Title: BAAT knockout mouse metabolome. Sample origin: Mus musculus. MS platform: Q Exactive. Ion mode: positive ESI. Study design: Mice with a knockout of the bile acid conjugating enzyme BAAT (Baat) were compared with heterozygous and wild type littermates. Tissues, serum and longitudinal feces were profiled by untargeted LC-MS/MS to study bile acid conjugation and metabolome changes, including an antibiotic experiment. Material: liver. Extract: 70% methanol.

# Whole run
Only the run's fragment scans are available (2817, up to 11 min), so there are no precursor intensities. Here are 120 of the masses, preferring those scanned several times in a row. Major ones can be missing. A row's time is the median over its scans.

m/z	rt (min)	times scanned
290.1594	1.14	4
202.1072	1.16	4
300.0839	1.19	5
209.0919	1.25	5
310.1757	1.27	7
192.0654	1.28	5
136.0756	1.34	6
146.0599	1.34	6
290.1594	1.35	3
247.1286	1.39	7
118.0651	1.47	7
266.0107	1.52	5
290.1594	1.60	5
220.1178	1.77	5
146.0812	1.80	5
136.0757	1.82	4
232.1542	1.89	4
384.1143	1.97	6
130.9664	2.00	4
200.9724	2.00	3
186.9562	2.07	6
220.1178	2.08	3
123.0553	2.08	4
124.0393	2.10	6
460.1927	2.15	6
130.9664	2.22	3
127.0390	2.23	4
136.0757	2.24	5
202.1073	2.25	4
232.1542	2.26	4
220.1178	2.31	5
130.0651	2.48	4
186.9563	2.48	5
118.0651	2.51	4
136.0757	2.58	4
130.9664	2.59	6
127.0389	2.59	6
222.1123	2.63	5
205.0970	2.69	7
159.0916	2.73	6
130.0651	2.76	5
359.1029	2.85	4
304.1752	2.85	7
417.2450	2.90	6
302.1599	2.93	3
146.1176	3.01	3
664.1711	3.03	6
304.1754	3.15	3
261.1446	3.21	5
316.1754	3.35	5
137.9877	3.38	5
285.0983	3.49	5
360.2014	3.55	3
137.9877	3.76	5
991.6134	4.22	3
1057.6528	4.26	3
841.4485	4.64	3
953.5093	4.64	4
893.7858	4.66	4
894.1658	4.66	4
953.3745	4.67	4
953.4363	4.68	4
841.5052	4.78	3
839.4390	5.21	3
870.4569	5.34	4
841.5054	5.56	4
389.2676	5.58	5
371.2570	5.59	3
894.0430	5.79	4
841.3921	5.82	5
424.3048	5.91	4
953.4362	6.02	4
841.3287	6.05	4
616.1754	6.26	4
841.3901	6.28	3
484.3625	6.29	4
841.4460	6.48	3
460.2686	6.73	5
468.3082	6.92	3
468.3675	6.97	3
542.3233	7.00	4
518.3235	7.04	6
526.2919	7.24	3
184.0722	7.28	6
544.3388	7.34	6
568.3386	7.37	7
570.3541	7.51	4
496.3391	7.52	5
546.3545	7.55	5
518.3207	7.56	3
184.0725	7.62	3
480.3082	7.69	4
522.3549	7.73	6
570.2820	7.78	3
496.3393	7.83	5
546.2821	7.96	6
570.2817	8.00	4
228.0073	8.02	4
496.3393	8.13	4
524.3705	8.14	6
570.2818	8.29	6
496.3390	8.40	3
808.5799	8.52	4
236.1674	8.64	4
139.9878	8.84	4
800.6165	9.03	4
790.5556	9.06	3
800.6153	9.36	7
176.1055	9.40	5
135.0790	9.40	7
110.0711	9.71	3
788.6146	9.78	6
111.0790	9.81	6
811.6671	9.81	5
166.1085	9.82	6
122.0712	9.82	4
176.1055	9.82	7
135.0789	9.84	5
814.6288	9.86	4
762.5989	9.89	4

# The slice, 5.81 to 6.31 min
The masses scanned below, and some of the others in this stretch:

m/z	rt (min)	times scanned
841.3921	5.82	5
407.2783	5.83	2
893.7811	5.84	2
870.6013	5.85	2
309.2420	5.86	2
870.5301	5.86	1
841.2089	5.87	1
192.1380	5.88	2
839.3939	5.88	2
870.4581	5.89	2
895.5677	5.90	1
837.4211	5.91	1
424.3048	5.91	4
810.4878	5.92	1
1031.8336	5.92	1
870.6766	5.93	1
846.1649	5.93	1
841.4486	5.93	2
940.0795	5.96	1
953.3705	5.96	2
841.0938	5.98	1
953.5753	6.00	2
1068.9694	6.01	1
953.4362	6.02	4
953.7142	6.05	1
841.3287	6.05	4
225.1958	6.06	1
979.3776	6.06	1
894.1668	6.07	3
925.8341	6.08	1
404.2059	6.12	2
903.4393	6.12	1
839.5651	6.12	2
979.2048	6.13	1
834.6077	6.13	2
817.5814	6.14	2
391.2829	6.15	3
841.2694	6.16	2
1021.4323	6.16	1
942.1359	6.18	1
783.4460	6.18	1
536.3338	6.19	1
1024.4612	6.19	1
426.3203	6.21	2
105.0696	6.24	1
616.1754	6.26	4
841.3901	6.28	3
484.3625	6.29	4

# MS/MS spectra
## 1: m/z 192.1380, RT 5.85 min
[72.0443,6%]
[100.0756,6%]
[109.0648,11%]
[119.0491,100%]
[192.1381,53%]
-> Composition C12H18NO+; not identified further. Class: Benzene and substituted derivatives.
Peaks: m/z 72.0443 C3H6NO+ (C9H12 lost) | m/z 100.0756 C5H10NO+ (C7H8 lost) | m/z 109.0648 C7H9O+ (C5H9N lost) | m/z 119.0491 C8H7O+ (C4H11N lost) | m/z 192.1381 C12H18NO+ precursor

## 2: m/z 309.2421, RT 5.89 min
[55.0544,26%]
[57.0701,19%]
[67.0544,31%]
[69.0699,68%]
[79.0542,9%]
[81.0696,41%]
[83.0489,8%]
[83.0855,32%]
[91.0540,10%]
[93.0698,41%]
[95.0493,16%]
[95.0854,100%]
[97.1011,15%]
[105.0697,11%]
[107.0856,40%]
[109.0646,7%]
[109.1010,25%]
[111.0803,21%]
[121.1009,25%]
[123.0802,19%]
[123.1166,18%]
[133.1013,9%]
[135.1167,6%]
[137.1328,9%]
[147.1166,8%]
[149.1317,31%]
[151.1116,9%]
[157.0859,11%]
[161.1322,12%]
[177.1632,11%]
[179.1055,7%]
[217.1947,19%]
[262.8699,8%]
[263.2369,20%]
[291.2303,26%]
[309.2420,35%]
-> Composition C19H33O3+; not identified further.
Peaks: m/z 55.0544 C4H7+ | m/z 57.0701 C4H9+ | m/z 67.0544 C5H7+ | m/z 69.0699 C5H9+ | m/z 79.0542 C6H7+ | m/z 81.0696 C6H9+ | m/z 83.0489 C5H7O+ | m/z 83.0855 C6H11+ | m/z 91.0540 C7H7+ | m/z 93.0698 C7H9+ | m/z 95.0493 C6H7O+ | m/z 95.0854 C7H11+ | m/z 97.1011 C7H13+ | m/z 105.0697 C8H9+ | m/z 107.0856 C8H11+ | m/z 109.0646 C7H9O+ | m/z 109.1010 C8H13+ | m/z 111.0803 C7H11O+ (C12H22O2 lost) | m/z 121.1009 C9H13+ (C10H20O3 lost) | m/z 123.0802 C8H11O+ (C11H22O2 lost) | m/z 123.1166 C9H15+ (C10H18O3 lost) | m/z 133.1013 C10H13+ (C9H20O3 lost) | m/z 135.1167 C10H15+ (C9H18O3 lost) | m/z 137.1328 C10H17+ (C9H16O3 lost) | m/z 147.1166 C11H15+ (C8H18O3 lost) | m/z 149.1317 C11H17+ (C8H16O3 lost) | m/z 151.1116 C10H15O+ (C9H18O2 lost) | m/z 157.0859 C8H13O3+ (C11H20 lost) | m/z 161.1322 C12H17+ (C7H16O3 lost) | m/z 177.1632 C13H21+ (C6H12O3 lost) | m/z 179.1055 C11H15O2+ (C8H18O lost) | m/z 217.1947 C16H25+ (C3H8O3 lost) | m/z 263.2369 C18H31O+ (CH2O2 lost) | m/z 309.2420 C19H33O3+ precursor

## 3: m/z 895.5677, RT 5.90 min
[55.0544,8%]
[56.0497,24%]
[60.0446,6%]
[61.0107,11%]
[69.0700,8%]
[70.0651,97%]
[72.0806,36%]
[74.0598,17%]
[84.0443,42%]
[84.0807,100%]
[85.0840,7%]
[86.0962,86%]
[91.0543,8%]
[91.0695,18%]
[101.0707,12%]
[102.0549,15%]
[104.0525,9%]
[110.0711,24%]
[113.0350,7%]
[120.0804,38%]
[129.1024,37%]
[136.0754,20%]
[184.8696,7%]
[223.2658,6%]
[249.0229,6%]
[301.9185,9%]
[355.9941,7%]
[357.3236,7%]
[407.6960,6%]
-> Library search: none. No formula scored well. Low-mass fragments fit 113.0350 C4H5N2O2+, 110.0711 C5H8N3+, 102.0549 C4H8NO2+, 101.0707 C4H9N2O+, 91.0543 C7H7+, 86.0962 C5H12N+, 84.0807 C5H10N+, 84.0443 C4H6NO+, 74.0598 C3H8NO+, 72.0806 C4H10N+, 70.0651 C4H8N+, 69.0700 C5H9+, 60.0446 C2H6NO+, 56.0497 C3H6N+, 55.0544 C4H7+.

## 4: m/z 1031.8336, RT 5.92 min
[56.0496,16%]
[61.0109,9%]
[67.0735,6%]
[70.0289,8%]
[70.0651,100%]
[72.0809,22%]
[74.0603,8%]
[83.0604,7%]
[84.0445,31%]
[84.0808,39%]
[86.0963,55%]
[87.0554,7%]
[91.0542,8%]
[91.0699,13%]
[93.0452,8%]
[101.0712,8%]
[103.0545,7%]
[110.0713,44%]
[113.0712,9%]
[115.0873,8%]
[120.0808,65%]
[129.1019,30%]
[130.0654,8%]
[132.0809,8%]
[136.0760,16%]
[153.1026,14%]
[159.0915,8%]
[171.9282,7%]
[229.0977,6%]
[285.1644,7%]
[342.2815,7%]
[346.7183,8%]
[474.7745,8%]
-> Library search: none. No formula scored well. Low-mass fragments fit 159.0915 C10H11N2+, 153.1026 C8H13N2O+, 132.0809 C9H10N+, 130.0654 C9H8N+, 113.0712 C5H9N2O+, 110.0713 C5H8N3+, 103.0545 C8H7+, 101.0712 C4H9N2O+, 93.0452 C5H5N2+, 91.0542 C7H7+, 87.0554 C3H7N2O+, 86.0963 C5H12N+, 84.0808 C5H10N+, 84.0445 C4H6NO+, 83.0604 C4H7N2+, 74.0603 C3H8NO+, 72.0809 C4H10N+, 70.0651 C4H8N+, 70.0289 C3H4NO+, 56.0496 C3H6N+.

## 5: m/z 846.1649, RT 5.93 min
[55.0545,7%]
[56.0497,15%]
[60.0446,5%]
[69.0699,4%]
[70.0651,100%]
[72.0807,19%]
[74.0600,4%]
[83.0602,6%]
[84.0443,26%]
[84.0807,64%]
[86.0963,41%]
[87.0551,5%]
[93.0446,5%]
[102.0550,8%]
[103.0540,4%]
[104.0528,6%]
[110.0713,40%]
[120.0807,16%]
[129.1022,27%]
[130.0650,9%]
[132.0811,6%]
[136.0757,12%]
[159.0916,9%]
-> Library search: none. No formula scored well. Low-mass fragments fit 159.0916 C10H11N2+, 132.0811 C9H10N+, 130.0650 C9H8N+, 110.0713 C5H8N3+, 102.0550 C4H8NO2+, 93.0446 C5H5N2+, 86.0963 C5H12N+, 84.0807 C5H10N+, 84.0443 C4H6NO+, 83.0602 C4H7N2+, 72.0807 C4H10N+, 70.0651 C4H8N+, 56.0497 C3H6N+, 55.0545 C4H7+.

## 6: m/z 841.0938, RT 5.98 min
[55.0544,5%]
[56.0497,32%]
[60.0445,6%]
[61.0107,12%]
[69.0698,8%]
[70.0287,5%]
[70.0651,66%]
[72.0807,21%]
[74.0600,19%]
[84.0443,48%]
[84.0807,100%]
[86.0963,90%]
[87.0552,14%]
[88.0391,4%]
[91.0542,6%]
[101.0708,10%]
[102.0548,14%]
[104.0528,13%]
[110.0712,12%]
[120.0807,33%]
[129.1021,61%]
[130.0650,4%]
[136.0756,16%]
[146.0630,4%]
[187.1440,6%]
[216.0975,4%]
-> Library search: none. No formula scored well. Low-mass fragments fit 110.0712 C5H8N3+, 102.0548 C4H8NO2+, 101.0708 C4H9N2O+, 91.0542 C7H7+, 87.0552 C3H7N2O+, 86.0963 C5H12N+, 84.0807 C5H10N+, 84.0443 C4H6NO+, 74.0600 C3H8NO+, 72.0807 C4H10N+, 70.0651 C4H8N+, 69.0698 C5H9+, 60.0445 C2H6NO+, 56.0497 C3H6N+, 55.0544 C4H7+.

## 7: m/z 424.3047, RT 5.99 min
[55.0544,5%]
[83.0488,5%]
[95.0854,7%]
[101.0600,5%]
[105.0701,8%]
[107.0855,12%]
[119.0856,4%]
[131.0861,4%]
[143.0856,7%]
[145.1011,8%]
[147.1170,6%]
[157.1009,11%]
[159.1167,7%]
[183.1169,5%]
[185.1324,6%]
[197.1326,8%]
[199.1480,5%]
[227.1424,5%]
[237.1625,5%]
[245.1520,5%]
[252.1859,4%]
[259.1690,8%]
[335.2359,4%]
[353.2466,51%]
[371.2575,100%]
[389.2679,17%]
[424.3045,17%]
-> [M+NH4]+ of C24H38O5. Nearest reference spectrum 3-Dehydrocholic acid, CC(CCC(=O)O)C1CCC2C3C(O)CC4CC(=O)CCC4(C)C3CC(O)C12C; the fit is partial, so an isomer is as likely.
Peaks: m/z 55.0544 C4H7+ | m/z 83.0488 C5H7O+ | m/z 95.0854 C7H11+ | m/z 101.0600 C5H9O2+ | m/z 105.0701 C8H9+ | m/z 107.0855 C8H11+ | m/z 119.0856 C9H11+ | m/z 131.0861 C10H11+ | m/z 143.0856 C11H11+ | m/z 145.1011 C11H13+ | m/z 147.1170 C11H15+ | m/z 157.1009 C12H13+ | m/z 159.1167 C12H15+ | m/z 183.1169 C14H15+ | m/z 185.1324 C14H17+ | m/z 197.1326 C15H17+ | m/z 199.1480 C15H19+ | m/z 227.1424 C16H19O+ | m/z 335.2359 C24H31O+ | m/z 353.2466 C24H33O2+ | m/z 371.2575 C24H35O3+ (2 H2O + NH3 lost) | m/z 424.3045 C24H42NO5+ precursor

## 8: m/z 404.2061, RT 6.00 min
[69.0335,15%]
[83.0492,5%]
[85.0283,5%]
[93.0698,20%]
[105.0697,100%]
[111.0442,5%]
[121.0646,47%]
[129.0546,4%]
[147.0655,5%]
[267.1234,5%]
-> C22H30NO6+; most likely C22H26O6 as [M+NH4]+. No structure assigned.
Peaks: m/z 69.0335 C4H5O+ | m/z 83.0492 C5H7O+ | m/z 85.0283 C4H5O2+ | m/z 93.0698 C7H9+ | m/z 105.0697 C8H9+ | m/z 111.0442 C6H7O2+ | m/z 121.0646 C8H9O+ | m/z 129.0546 C6H9O3+ | m/z 147.0655 C6H11O4+
Candidates for C22H26O6 [M+NH4]+, with the chance of each: Cc1ccc(C2OC3COC(c4ccc(C)cc4)OC3C(C(O)CO)O2)cc1, p=0.47 | Cc1ccc(C2OCC(C(O)C(O)C3COC(c4ccc(C)cc4)O3)O2)cc1, p=0.09 | Cc1ccccc1C1OC2COC(c3ccccc3C)OC2C(C(O)CO)O1, p=0.04 | Cc1ccc(C2OCC(C3OC(c4ccc(C)cc4)OC3C(O)CO)O2)cc1, p=0.03 | something else, p=0.37

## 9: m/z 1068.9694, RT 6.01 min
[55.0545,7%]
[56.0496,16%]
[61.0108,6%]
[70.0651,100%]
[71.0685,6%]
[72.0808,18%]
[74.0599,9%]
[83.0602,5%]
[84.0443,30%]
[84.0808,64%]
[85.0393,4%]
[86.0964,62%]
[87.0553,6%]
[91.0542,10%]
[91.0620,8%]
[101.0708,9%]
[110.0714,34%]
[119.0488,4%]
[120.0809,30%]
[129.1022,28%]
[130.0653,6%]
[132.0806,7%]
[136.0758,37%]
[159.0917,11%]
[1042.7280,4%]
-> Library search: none. No formula scored well. Low-mass fragments fit 159.0917 C10H11N2+, 132.0806 C9H10N+, 130.0653 C9H8N+, 110.0714 C5H8N3+, 101.0708 C4H9N2O+, 91.0542 C7H7+, 87.0553 C3H7N2O+, 86.0964 C5H12N+, 84.0808 C5H10N+, 84.0443 C4H6NO+, 83.0602 C4H7N2+, 74.0599 C3H8NO+, 72.0808 C4H10N+, 70.0651 C4H8N+, 56.0496 C3H6N+, 55.0545 C4H7+.

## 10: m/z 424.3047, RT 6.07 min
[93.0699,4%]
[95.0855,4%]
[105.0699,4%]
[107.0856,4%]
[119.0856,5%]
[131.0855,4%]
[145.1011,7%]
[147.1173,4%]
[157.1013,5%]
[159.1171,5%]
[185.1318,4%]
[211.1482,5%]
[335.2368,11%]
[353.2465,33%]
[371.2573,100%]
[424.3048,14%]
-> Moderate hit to 3-Dehydrocholic acid, CC(CCC(=O)O)C1CCC2C3C(O)CC4CC(=O)CCC4(C)C3CC(O)C12C; C24H38O5 as [M+NH4]+. The formula is firmer than the structure. Belongs to Lipids and lipid-like molecules > Steroids and steroid derivatives.
Peaks: m/z 93.0699 C7H9+ | m/z 95.0855 C7H11+ | m/z 105.0699 C8H9+ | m/z 107.0856 C8H11+ | m/z 119.0856 C9H11+ | m/z 131.0855 C10H11+ | m/z 145.1011 C11H13+ | m/z 147.1173 C11H15+ | m/z 157.1013 C12H13+ | m/z 159.1171 C12H15+ | m/z 185.1318 C14H17+ | m/z 211.1482 C16H19+ | m/z 335.2368 C24H31O+ | m/z 353.2465 C24H33O2+ | m/z 371.2573 C24H35O3+ (2 H2O + NH3 lost) | m/z 424.3048 C24H42NO5+ precursor

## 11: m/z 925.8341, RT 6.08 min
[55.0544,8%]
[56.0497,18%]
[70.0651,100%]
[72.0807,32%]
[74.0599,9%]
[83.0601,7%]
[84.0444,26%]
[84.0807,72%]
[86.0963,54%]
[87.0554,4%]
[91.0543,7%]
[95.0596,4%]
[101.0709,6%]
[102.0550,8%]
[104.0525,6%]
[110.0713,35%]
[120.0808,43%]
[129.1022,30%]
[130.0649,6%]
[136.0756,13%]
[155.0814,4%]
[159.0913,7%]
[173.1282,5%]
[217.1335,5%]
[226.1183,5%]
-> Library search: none. No formula scored well. Low-mass fragments fit 159.0913 C10H11N2+, 130.0649 C9H8N+, 110.0713 C5H8N3+, 102.0550 C4H8NO2+, 101.0709 C4H9N2O+, 91.0543 C7H7+, 86.0963 C5H12N+, 84.0807 C5H10N+, 84.0444 C4H6NO+, 83.0601 C4H7N2+, 74.0599 C3H8NO+, 72.0807 C4H10N+, 70.0651 C4H8N+, 56.0497 C3H6N+, 55.0544 C4H7+.

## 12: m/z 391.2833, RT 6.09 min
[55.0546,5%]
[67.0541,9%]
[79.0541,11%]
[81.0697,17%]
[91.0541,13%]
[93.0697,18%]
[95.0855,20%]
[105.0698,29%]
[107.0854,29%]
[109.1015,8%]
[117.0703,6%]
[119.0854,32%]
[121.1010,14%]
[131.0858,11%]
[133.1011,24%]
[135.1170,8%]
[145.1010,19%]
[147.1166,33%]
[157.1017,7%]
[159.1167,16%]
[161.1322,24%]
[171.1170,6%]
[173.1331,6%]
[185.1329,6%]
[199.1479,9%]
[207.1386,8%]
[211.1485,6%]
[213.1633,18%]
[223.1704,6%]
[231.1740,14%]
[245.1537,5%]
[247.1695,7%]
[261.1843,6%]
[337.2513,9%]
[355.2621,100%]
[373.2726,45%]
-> Composition C24H39O4+; not identified further. Class: Steroids and steroid derivatives.
Peaks: m/z 55.0546 C4H7+ | m/z 67.0541 C5H7+ | m/z 79.0541 C6H7+ | m/z 81.0697 C6H9+ | m/z 91.0541 C7H7+ | m/z 93.0697 C7H9+ | m/z 95.0855 C7H11+ | m/z 105.0698 C8H9+ | m/z 107.0854 C8H11+ | m/z 109.1015 C8H13+ | m/z 117.0703 C9H9+ | m/z 119.0854 C9H11+ | m/z 121.1010 C9H13+ | m/z 131.0858 C10H11+ | m/z 133.1011 C10H13+ | m/z 135.1170 C10H15+ | m/z 145.1010 C11H13+ | m/z 147.1166 C11H15+ | m/z 157.1017 C12H13+ | m/z 159.1167 C12H15+ | m/z 161.1322 C12H17+ | m/z 171.1170 C13H15+ | m/z 173.1331 C13H17+ | m/z 185.1329 C14H17+ | m/z 199.1479 C15H19+ (C9H20O4 lost) | m/z 207.1386 C13H19O2+ (C11H20O2 lost) | m/z 211.1485 C16H19+ | m/z 213.1633 C16H21+ (C8H18O4 lost) | m/z 231.1740 C16H23O+ (C8H16O3 lost) | m/z 245.1537 C16H21O2+ (C8H18O2 lost) | m/z 247.1695 C16H23O2+ (C8H16O2 lost) | m/z 261.1843 C17H25O2+ (C7H14O2 lost) | m/z 337.2513 C24H33O+ (3 H2O lost) | m/z 355.2621 C24H35O2+ (2 H2O lost) | m/z 373.2726 C24H37O3+ (H2O lost)

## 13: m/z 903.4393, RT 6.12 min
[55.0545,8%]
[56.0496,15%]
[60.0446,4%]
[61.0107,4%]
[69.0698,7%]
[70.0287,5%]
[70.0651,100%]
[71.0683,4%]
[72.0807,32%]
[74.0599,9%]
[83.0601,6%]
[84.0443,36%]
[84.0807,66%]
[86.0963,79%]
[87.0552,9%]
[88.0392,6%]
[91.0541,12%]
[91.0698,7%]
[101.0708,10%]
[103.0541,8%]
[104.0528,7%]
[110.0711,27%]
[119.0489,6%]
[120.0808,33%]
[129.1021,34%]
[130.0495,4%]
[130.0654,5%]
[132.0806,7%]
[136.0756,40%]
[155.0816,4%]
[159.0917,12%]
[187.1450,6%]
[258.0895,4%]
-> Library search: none. No formula scored well. Low-mass fragments fit 159.0917 C10H11N2+, 132.0806 C9H10N+, 130.0654 C9H8N+, 110.0711 C5H8N3+, 103.0541 C8H7+, 101.0708 C4H9N2O+, 91.0541 C7H7+, 88.0392 C3H6NO2+, 87.0552 C3H7N2O+, 86.0963 C5H12N+, 84.0807 C5H10N+, 84.0443 C4H6NO+, 83.0601 C4H7N2+, 74.0599 C3H8NO+, 72.0807 C4H10N+, 70.0651 C4H8N+, 70.0287 C3H4NO+, 69.0698 C5H9+, 56.0496 C3H6N+, 55.0545 C4H7+.

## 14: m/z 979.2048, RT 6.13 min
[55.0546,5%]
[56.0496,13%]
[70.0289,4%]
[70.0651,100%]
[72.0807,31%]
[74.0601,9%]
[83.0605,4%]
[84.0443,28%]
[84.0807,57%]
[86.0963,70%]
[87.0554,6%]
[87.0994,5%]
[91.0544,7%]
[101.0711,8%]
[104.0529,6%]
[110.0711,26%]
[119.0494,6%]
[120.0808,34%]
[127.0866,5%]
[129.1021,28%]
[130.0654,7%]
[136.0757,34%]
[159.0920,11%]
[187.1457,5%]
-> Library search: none. No formula scored well. Low-mass fragments fit 159.0920 C10H11N2+, 130.0654 C9H8N+, 110.0711 C5H8N3+, 101.0711 C4H9N2O+, 91.0544 C7H7+, 87.0554 C3H7N2O+, 86.0963 C5H12N+, 84.0807 C5H10N+, 84.0443 C4H6NO+, 74.0601 C3H8NO+, 72.0807 C4H10N+, 70.0651 C4H8N+, 56.0496 C3H6N+, 55.0546 C4H7+.

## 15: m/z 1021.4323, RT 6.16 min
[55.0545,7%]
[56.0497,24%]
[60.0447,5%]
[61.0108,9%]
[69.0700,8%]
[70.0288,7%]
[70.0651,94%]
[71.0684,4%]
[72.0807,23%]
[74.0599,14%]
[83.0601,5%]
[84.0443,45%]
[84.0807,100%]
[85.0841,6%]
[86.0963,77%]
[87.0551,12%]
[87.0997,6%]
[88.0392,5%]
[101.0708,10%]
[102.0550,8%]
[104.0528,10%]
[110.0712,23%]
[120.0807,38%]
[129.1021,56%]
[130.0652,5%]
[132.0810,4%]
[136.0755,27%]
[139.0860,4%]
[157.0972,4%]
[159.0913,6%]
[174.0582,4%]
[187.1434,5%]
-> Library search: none. No formula scored well. Low-mass fragments fit 159.0913 C10H11N2+, 110.0712 C5H8N3+, 102.0550 C4H8NO2+, 101.0708 C4H9N2O+, 87.0551 C3H7N2O+, 86.0963 C5H12N+, 84.0807 C5H10N+, 84.0443 C4H6NO+, 83.0601 C4H7N2+, 74.0599 C3H8NO+, 72.0807 C4H10N+, 70.0651 C4H8N+, 70.0288 C3H4NO+, 69.0700 C5H9+, 56.0497 C3H6N+, 55.0545 C4H7+.

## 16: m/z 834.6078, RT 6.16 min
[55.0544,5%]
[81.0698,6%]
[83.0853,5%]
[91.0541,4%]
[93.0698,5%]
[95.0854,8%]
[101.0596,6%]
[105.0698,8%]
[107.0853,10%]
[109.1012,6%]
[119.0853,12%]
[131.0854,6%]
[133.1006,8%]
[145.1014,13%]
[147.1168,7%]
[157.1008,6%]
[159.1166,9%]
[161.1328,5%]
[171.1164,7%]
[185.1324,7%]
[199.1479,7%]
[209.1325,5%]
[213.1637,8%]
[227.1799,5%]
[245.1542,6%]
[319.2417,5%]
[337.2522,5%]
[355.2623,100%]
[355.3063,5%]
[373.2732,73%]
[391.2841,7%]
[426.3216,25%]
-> Tentatively cholic acid, CC(CCC(=O)O)C1CCC2C3C(O)CC4CC(O)CCC4(C)C3CC(O)C12C (C24H40O5, [2M+NH4]+). Class: Steroids and steroid derivatives. Another ion of the same compound would help confirm this.
Peaks: m/z 55.0544 C4H7+ | m/z 81.0698 C6H9+ | m/z 83.0853 C6H11+ | m/z 91.0541 C7H7+ | m/z 93.0698 C7H9+ | m/z 95.0854 C7H11+ | m/z 101.0596 C5H9O2+ | m/z 105.0698 C8H9+ | m/z 107.0853 C8H11+ | m/z 109.1012 C8H13+ | m/z 119.0853 C9H11+ | m/z 131.0854 C10H11+ | m/z 133.1006 C10H13+ | m/z 145.1014 C11H13+ | m/z 147.1168 C11H15+ | m/z 157.1008 C12H13+ | m/z 159.1166 C12H15+ | m/z 161.1328 C12H17+ | m/z 171.1164 C13H15+ | m/z 185.1324 C14H17+ | m/z 199.1479 C15H19+ | m/z 209.1325 C16H17+ | m/z 213.1637 C16H21+ | m/z 227.1799 C17H23+ | m/z 245.1542 C16H21O2+ | m/z 319.2417 C24H31+ | m/z 337.2522 C24H33O+ | m/z 355.2623 C24H35O2+ | m/z 373.2732 C24H37O3+ | m/z 391.2841 C24H39O4+ | m/z 426.3216 C24H44NO5+

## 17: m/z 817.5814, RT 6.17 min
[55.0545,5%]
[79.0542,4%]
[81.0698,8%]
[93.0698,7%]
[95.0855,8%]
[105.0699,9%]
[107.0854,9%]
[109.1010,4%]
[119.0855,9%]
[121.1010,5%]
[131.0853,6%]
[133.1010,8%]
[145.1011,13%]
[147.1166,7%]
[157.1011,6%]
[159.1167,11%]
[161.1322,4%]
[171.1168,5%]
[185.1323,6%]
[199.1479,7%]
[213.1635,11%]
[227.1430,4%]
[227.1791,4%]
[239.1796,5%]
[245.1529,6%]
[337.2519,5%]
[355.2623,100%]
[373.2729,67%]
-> Comes out with scan 16, and together they fit one molecule, C24H40O5, as [2M+NH4]+ there and [2M+H]+ here. The ion is then C48H81O10+.
Peaks: m/z 55.0545 C4H7+ | m/z 79.0542 C6H7+ | m/z 81.0698 C6H9+ | m/z 93.0698 C7H9+ | m/z 95.0855 C7H11+ | m/z 105.0699 C8H9+ | m/z 107.0854 C8H11+ | m/z 109.1010 C8H13+ | m/z 119.0855 C9H11+ | m/z 121.1010 C9H13+ | m/z 131.0853 C10H11+ | m/z 133.1010 C10H13+ | m/z 145.1011 C11H13+ | m/z 147.1166 C11H15+ | m/z 157.1011 C12H13+ | m/z 159.1167 C12H15+ | m/z 161.1322 C12H17+ | m/z 171.1168 C13H15+ | m/z 185.1323 C14H17+ | m/z 199.1479 C15H19+ | m/z 213.1635 C16H21+ | m/z 227.1430 C16H19O+ | m/z 227.1791 C17H23+ | m/z 239.1796 C18H23+ | m/z 245.1529 C16H21O2+ | m/z 337.2519 C24H33O+ | m/z 355.2623 C24H35O2+ | m/z 373.2729 C24H37O3+

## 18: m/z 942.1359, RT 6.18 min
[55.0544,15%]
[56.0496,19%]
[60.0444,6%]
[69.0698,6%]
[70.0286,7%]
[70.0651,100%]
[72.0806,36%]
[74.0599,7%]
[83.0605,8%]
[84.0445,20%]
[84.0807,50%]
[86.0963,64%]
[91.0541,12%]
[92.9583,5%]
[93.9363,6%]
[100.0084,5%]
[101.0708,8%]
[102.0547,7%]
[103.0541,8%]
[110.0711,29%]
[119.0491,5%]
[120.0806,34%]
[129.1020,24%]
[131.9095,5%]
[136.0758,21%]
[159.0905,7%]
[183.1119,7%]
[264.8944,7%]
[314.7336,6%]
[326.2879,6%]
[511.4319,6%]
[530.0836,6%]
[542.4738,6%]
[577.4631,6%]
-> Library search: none. No formula scored well. Low-mass fragments fit 110.0711 C5H8N3+, 103.0541 C8H7+, 102.0547 C4H8NO2+, 101.0708 C4H9N2O+, 91.0541 C7H7+, 86.0963 C5H12N+, 84.0807 C5H10N+, 84.0445 C4H6NO+, 83.0605 C4H7N2+, 74.0599 C3H8NO+, 72.0806 C4H10N+, 70.0651 C4H8N+, 70.0286 C3H4NO+, 69.0698 C5H9+, 60.0444 C2H6NO+, 56.0496 C3H6N+, 55.0544 C4H7+.

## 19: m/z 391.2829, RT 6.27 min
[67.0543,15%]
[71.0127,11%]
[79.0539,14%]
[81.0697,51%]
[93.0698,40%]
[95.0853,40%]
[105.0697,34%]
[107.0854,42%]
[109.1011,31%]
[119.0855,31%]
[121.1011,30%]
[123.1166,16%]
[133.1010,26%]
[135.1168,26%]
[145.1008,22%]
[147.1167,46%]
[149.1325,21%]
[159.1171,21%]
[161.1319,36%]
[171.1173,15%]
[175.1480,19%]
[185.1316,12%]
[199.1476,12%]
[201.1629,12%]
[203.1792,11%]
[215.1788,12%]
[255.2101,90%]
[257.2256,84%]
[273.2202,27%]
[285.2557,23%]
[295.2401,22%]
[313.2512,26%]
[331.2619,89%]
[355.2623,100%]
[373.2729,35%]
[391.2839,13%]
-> Appears at about the same time as scan 16, and together they fit one molecule, C24H40O5, as [2M+NH4]+ there and [M+H-H2O]+ here. That would make the ion C24H39O4+.
Peaks: m/z 67.0543 C5H7+ | m/z 71.0127 C3H3O2+ | m/z 79.0539 C6H7+ | m/z 81.0697 C6H9+ | m/z 93.0698 C7H9+ | m/z 95.0853 C7H11+ | m/z 105.0697 C8H9+ | m/z 107.0854 C8H11+ | m/z 109.1011 C8H13+ | m/z 119.0855 C9H11+ | m/z 121.1011 C9H13+ | m/z 123.1166 C9H15+ | m/z 133.1010 C10H13+ | m/z 135.1168 C10H15+ | m/z 145.1008 C11H13+ | m/z 147.1167 C11H15+ | m/z 149.1325 C11H17+ | m/z 159.1171 C12H15+ | m/z 161.1319 C12H17+ | m/z 171.1173 C13H15+ | m/z 175.1480 C13H19+ | m/z 185.1316 C14H17+ | m/z 199.1476 C15H19+ (C9H20O4 lost) | m/z 201.1629 C15H21+ (C9H18O4 lost) | m/z 203.1792 C15H23+ (C9H16O4 lost) | m/z 215.1788 C16H23+ (C8H16O4 lost) | m/z 255.2101 C19H27+ (C5H12O4 lost) | m/z 257.2256 C19H29+ (C5H10O4 lost) | m/z 273.2202 C19H29O+ (C5H10O3 lost) | m/z 313.2512 C22H33O+ (C2H6O3 lost) | m/z 331.2619 C22H35O2+ (C2H4O2 lost) | m/z 355.2623 C24H35O2+ (2 H2O lost) | m/z 373.2729 C24H37O3+ (H2O lost) | m/z 391.2839 C24H39O4+ precursor

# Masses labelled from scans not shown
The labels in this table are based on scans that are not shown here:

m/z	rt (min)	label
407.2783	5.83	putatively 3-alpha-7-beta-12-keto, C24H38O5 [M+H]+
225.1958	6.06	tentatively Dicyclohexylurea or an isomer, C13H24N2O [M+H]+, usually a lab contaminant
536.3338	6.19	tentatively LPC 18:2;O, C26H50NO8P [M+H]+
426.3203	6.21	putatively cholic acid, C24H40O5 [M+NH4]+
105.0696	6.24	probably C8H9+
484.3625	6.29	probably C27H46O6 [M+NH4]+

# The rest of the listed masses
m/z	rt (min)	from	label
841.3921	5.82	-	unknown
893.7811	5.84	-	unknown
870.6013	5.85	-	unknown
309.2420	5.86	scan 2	C19H33O3+
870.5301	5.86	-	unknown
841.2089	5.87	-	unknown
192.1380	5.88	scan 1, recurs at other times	C12H18NO+ (perhaps background, or a peak's tail)
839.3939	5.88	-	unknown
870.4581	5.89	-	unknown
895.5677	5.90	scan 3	unknown
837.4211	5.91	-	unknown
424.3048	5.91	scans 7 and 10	tentatively 3-Dehydrocholic acid or an isomer, C24H38O5 [M+NH4]+
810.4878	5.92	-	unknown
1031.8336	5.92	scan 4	unknown
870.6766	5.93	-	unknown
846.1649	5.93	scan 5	unknown
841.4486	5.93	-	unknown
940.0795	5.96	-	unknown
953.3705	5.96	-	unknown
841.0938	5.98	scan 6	unknown
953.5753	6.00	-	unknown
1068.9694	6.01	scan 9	unknown
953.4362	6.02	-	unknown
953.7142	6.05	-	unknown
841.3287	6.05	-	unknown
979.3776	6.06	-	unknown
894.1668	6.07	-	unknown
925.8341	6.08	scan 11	unknown
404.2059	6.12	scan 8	probably C22H26O6 [M+NH4]+
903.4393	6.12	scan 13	unknown
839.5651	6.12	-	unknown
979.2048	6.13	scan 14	unknown
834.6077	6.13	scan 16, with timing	probably [2M+NH4]+ of the molecule that gives 426.3203 (putatively cholic acid)
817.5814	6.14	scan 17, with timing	probably [2M+H]+ of the molecule that gives 426.3203 (putatively cholic acid)
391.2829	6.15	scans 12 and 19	C24H39O4+
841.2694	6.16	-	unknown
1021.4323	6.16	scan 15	unknown
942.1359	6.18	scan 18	unknown
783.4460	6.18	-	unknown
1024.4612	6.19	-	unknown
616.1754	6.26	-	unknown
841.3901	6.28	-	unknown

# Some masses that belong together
- At 6.21 min, 3 masses probably come from one molecule, putatively cholic acid (C24H40O5): 426.3203 [M+NH4]+, 817.5814 [2M+H]+ and 834.6077 [2M+NH4]+.